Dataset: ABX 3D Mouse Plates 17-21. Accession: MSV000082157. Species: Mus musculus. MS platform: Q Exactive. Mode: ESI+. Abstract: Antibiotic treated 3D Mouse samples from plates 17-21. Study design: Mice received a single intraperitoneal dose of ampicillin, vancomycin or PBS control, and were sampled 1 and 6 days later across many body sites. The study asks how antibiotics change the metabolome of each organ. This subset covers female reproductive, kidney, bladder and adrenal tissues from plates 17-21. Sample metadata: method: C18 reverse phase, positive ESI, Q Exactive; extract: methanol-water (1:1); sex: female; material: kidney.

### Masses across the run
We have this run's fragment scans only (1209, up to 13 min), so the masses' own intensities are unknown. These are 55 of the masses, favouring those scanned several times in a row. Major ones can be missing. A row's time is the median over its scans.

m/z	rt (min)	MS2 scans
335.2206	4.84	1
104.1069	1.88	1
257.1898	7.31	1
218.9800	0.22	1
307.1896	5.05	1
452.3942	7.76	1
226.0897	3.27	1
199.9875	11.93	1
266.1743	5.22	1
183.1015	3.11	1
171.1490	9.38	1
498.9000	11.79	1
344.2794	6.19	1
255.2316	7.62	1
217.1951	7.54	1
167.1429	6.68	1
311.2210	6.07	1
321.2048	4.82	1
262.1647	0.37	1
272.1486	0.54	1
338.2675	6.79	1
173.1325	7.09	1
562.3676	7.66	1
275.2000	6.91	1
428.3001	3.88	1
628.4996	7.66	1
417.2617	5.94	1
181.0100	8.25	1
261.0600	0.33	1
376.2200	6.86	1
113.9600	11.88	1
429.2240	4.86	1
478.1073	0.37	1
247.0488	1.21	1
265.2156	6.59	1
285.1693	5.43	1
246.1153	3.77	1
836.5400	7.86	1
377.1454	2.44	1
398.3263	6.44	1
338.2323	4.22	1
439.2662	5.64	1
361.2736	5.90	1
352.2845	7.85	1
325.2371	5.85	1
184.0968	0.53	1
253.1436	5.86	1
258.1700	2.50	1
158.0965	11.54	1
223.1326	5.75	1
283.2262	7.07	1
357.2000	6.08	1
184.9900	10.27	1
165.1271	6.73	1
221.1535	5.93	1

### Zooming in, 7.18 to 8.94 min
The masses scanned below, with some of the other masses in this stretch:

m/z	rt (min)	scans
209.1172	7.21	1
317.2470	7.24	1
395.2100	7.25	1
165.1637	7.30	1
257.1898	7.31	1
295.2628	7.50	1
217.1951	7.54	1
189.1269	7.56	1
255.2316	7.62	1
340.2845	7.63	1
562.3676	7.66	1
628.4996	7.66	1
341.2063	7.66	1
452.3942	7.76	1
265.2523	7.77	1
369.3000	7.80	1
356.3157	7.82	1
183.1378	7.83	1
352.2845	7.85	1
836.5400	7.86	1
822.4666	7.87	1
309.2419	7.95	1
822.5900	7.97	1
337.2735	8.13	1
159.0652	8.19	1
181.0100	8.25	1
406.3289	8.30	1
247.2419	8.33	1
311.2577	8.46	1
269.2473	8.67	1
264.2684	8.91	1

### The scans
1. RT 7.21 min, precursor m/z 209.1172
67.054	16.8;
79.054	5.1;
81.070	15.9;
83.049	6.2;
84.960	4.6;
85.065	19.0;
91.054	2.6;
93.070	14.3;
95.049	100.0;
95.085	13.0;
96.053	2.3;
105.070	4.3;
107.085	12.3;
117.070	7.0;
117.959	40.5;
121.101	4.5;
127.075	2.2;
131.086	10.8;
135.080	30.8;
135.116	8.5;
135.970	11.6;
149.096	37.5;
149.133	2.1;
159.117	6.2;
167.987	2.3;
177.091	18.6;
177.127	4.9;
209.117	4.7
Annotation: Ion formula C12H17O3+; adduct and structure open. Estimated probability 0.98.
Annotated peaks:
67.054 = C5H7+ loss of C7H10O3
79.054 = C6H7+ loss of C6H10O3
81.070 = C6H9+ loss of C6H8O3
83.049 = C5H7O+ loss of C7H10O2
85.065 = C5H9O+ loss of C7H8O2
93.070 = C7H9+ loss of C5H8O3
95.049 = C6H7O+ loss of C6H10O2
95.085 = C7H11+ loss of C5H6O3
105.070 = C8H9+ loss of C4H8O3
107.085 = C8H11+ loss of C4H6O3
117.070 = C9H9+ loss of C3H8O3
121.101 = C9H13+ loss of C3H4O3
131.086 = C10H11+ loss of C2H6O3
135.080 = C9H11O+ loss of C3H6O2
135.116 = C10H15+ loss of C2H2O3
149.096 = C10H13O+ loss of C2H4O2
177.091 = C11H13O2+ loss of CH4O
209.117 = precursor

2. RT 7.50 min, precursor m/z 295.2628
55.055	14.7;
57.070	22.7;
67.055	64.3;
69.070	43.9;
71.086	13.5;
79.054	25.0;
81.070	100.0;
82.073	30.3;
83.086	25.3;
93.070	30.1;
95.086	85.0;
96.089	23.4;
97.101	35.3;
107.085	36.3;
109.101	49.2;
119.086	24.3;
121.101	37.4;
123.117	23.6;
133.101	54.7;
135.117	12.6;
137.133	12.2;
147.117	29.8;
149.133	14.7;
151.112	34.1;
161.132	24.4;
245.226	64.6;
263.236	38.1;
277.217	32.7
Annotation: Ion formula C19H35O2+; adduct and structure open. Estimated probability 1.00.
Annotated peaks:
55.055 = C4H7+
57.070 = C4H9+
67.055 = C5H7+
69.070 = C5H9+
71.086 = C5H11+
79.054 = C6H7+
81.070 = C6H9+
83.086 = C6H11+
93.070 = C7H9+
95.086 = C7H11+
97.101 = C7H13+ loss of C12H22O2
107.085 = C8H11+ loss of C11H24O2
109.101 = C8H13+ loss of C11H22O2
119.086 = C9H11+
121.101 = C9H13+ loss of C10H22O2
123.117 = C9H15+ loss of C10H20O2
133.101 = C10H13+
135.117 = C10H15+ loss of C9H20O2
137.133 = C10H17+ loss of C9H18O2
147.117 = C11H15+
149.133 = C11H17+ loss of C8H18O2
151.112 = C10H15O+ loss of C9H20O
161.132 = C12H17+
245.226 = C18H29+
263.236 = C18H31O+ loss of CH4O

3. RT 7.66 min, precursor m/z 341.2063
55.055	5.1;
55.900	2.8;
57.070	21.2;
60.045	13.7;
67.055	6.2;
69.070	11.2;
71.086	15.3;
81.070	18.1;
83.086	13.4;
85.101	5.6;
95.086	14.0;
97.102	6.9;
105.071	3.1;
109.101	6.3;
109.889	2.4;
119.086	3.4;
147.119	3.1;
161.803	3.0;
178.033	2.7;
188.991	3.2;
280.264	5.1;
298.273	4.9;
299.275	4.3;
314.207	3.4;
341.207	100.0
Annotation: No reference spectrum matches. Candidate ion formulas, none certain: C17H29N2O5+, score 0.34. By mass alone: 119.086 C9H11+, 109.101 C8H13+, 97.102 C7H13+, 95.086 C7H11+, 85.101 C6H13+, 83.086 C6H11+, 81.070 C6H9+, 71.086 C5H11+, 69.070 C5H9+, 67.055 C5H7+, 57.070 C4H9+, 55.055 C4H7+.

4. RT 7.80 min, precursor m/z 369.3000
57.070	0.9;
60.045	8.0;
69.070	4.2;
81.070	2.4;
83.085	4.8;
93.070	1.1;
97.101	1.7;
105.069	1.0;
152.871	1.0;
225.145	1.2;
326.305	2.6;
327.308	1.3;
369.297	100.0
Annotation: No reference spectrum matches. No formula scored well. By mass alone: 105.069 C8H9+, 97.101 C7H13+, 93.070 C7H9+, 83.085 C6H11+, 81.070 C6H9+, 69.070 C5H9+, 60.045 C2H6NO+, 57.070 C4H9+.

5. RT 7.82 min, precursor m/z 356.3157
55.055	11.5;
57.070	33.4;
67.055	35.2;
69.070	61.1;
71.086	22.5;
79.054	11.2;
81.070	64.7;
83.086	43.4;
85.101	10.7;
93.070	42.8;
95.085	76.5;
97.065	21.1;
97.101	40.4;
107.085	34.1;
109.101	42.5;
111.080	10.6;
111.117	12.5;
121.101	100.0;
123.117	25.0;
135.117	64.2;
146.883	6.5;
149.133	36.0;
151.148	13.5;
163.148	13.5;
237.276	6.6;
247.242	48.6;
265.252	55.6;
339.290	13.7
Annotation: Ion formula C21H42NO3+; adduct and structure open. Estimated probability 1.00.
Annotated peaks:
55.055 = C4H7+
57.070 = C4H9+
67.055 = C5H7+
69.070 = C5H9+
71.086 = C5H11+
79.054 = C6H7+
81.070 = C6H9+
83.086 = C6H11+
85.101 = C6H13+
93.070 = C7H9+
95.085 = C7H11+
97.065 = C6H9O+
97.101 = C7H13+
107.085 = C8H11+
109.101 = C8H13+
111.080 = C7H11O+
111.117 = C8H15+
121.101 = C9H13+
123.117 = C9H15+
135.117 = C10H15+
149.133 = C11H17+
151.148 = C11H19+
163.148 = C12H19+
247.242 = C18H31+
265.252 = C18H33O+ loss of C3H9NO2
339.290 = C21H39O3+ loss of NH3

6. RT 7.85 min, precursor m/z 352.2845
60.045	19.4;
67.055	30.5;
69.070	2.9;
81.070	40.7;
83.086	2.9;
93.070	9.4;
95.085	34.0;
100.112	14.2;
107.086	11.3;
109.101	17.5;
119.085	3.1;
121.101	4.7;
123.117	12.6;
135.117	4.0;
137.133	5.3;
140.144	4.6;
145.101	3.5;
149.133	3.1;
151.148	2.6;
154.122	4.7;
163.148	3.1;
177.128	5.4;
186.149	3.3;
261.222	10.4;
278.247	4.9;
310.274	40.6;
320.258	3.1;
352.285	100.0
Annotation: Ion formula C21H38NO3+; adduct and structure open. Estimated probability 0.99. Likely class: Fatty Acyls.
Annotated peaks:
60.045 = C2H6NO+
67.055 = C5H7+
69.070 = C5H9+
81.070 = C6H9+
83.086 = C6H11+
93.070 = C7H9+
95.085 = C7H11+
100.112 = C6H14N+
107.086 = C8H11+
109.101 = C8H13+
119.085 = C9H11+
121.101 = C9H13+
123.117 = C9H15+
135.117 = C10H15+
137.133 = C10H17+
140.144 = C9H18N+
145.101 = C11H13+
149.133 = C11H17+
151.148 = C11H19+
154.122 = C9H16NO+ loss of C12H22O2
163.148 = C12H19+ loss of C9H19NO3
177.128 = C12H17O+ loss of C9H21NO2
186.149 = C10H20NO2+ loss of C11H18O
261.222 = C18H29O+ loss of C3H9NO2
278.247 = C18H32NO+ loss of C3H6O2
310.274 = C19H36NO2+ loss of C2H2O
320.258 = C20H34NO2+ loss of CH4O
352.285 = precursor

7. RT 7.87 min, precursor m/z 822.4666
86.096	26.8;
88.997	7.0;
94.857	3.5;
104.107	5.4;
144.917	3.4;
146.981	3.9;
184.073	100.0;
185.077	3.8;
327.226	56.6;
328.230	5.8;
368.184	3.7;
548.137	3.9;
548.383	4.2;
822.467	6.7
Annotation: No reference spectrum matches. No formula scored well. By mass alone: 104.107 C5H14NO+, 86.096 C5H12N+.

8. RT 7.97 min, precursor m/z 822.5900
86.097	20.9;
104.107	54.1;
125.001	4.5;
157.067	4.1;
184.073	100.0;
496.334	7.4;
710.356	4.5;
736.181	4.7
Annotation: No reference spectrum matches. No formula scored well. By mass alone: 104.107 C5H14NO+, 86.097 C5H12N+.

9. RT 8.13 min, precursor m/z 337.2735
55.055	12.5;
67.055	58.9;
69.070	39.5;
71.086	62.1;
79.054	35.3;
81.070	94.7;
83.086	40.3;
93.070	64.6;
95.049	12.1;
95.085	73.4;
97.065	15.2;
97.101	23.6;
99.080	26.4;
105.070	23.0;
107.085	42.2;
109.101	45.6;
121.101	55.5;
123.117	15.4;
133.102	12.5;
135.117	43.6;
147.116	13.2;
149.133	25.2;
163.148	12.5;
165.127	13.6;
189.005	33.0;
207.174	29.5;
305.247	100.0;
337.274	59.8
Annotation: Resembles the [M+H]+ spectrum of FA 18:3;O (m/z 295.2268); the precursor differs by +C3H6. (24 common, 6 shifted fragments) That gives C21H36O3 ([M+H]+). Treat the relationship as a lead only.
Annotated peaks:
55.055 = C4H7+
67.055 = C5H7+
69.070 = C5H9+
71.086 = C5H11+
79.054 = C6H7+
81.070 = C6H9+
83.086 = C6H11+
93.070 = C7H9+
95.049 = C6H7O+
95.085 = C7H11+
97.065 = C6H9O+
97.101 = C7H13+
99.080 = C6H11O+
105.070 = C8H9+
107.085 = C8H11+
109.101 = C8H13+
121.101 = C9H13+
123.117 = C9H15+
133.102 = C10H13+
135.117 = C10H15+
147.116 = C11H15+ loss of C10H22O3
149.133 = C11H17+ loss of C10H20O3
163.148 = C12H19+ loss of C9H18O3
165.127 = C11H17O+ loss of C10H20O2
207.174 = C14H23O+ loss of C7H14O2
337.274 = precursor

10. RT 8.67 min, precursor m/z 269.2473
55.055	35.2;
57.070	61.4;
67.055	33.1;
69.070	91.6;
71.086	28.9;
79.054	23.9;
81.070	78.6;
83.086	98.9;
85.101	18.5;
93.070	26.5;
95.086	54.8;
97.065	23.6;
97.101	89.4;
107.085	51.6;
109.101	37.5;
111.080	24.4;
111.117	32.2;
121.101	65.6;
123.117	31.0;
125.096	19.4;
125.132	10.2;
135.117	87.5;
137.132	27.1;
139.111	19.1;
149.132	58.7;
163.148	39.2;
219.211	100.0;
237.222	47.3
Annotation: Ion formula C17H33O2+; adduct and structure open. Estimated probability 1.00.
Ranked candidates for C17H34O3 [M+H-H2O]+:
methyl 7-hydroxyhexadecanoate, CCCCCCCCCC(O)CCCCCC(=O)OC (0.07)
methyl 10-hydroxyhexadecanoate, CCCCCCC(O)CCCCCCCCC(=O)OC (0.07)
methyl 8-hydroxyhexadecanoate, CCCCCCCCC(O)CCCCCCC(=O)OC (0.06)
methyl 6-hydroxyhexadecanoate, CCCCCCCCCCC(O)CCCCC(=O)OC (0.05)
methyl 9-hydroxyhexadecanoate, CCCCCCCC(O)CCCCCCCC(=O)OC (0.03)
none of these (0.72)
Annotated peaks:
55.055 = C4H7+
57.070 = C4H9+
67.055 = C5H7+
69.070 = C5H9+
71.086 = C5H11+ loss of C12H22O2
79.054 = C6H7+
81.070 = C6H9+ loss of C11H24O2
83.086 = C6H11+ loss of C11H22O2
85.101 = C6H13+ loss of C11H20O2
93.070 = C7H9+
95.086 = C7H11+ loss of C10H22O2
97.065 = C6H9O+ loss of C11H24O
97.101 = C7H13+ loss of C10H20O2
107.085 = C8H11+
109.101 = C8H13+ loss of C9H20O2
111.080 = C7H11O+ loss of C10H22O
111.117 = C8H15+ loss of C9H18O2
121.101 = C9H13+
123.117 = C9H15+ loss of C8H18O2
125.096 = C8H13O+ loss of C9H20O
125.132 = C9H17+ loss of C8H16O2
135.117 = C10H15+
137.132 = C10H17+ loss of C7H16O2
139.111 = C9H15O+ loss of C8H18O
219.211 = C16H27+
237.222 = C16H29O+ loss of CH4O

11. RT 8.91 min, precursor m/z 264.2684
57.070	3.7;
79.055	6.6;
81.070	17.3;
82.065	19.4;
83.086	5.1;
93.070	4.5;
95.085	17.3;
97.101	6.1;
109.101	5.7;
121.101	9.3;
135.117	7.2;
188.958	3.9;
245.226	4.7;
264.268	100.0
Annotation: Ion formula C18H34N+; adduct and structure open. Estimated probability 0.99.
Annotated peaks:
57.070 = C4H9+
79.055 = C6H7+ loss of C12H27N
81.070 = C6H9+ loss of C12H25N
82.065 = C5H8N+ loss of C13H26
83.086 = C6H11+ loss of C12H23N
93.070 = C7H9+ loss of C11H25N
95.085 = C7H11+ loss of C11H23N
97.101 = C7H13+ loss of C11H21N
109.101 = C8H13+ loss of C10H21N
121.101 = C9H13+ loss of C9H21N
135.117 = C10H15+ loss of C8H19N
264.268 = precursor

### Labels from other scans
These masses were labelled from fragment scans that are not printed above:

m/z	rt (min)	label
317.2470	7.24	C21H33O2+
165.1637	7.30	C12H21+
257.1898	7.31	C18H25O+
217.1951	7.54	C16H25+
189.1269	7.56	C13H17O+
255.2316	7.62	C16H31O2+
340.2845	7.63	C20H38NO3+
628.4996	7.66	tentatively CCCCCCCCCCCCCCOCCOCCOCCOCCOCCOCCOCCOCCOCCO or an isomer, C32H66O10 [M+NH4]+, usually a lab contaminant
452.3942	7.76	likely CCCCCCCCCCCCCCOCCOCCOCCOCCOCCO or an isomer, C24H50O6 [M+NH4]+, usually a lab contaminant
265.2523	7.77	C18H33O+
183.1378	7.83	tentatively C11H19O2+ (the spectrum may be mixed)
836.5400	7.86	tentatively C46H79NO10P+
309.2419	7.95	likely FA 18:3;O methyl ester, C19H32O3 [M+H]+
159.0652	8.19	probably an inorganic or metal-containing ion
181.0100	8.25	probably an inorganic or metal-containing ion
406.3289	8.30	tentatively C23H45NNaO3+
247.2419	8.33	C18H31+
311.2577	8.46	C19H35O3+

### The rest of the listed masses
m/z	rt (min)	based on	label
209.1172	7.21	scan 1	C12H17O3+
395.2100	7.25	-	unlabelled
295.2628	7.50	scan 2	C19H35O2+
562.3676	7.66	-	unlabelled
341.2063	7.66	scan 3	unlabelled
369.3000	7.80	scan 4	unlabelled
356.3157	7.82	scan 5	C21H42NO3+
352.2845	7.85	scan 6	C21H38NO3+
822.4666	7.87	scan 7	unlabelled
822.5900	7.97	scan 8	unlabelled
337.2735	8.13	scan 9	probably C21H36O3 [M+H]+
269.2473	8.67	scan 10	C17H33O2+
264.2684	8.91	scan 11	C18H34N+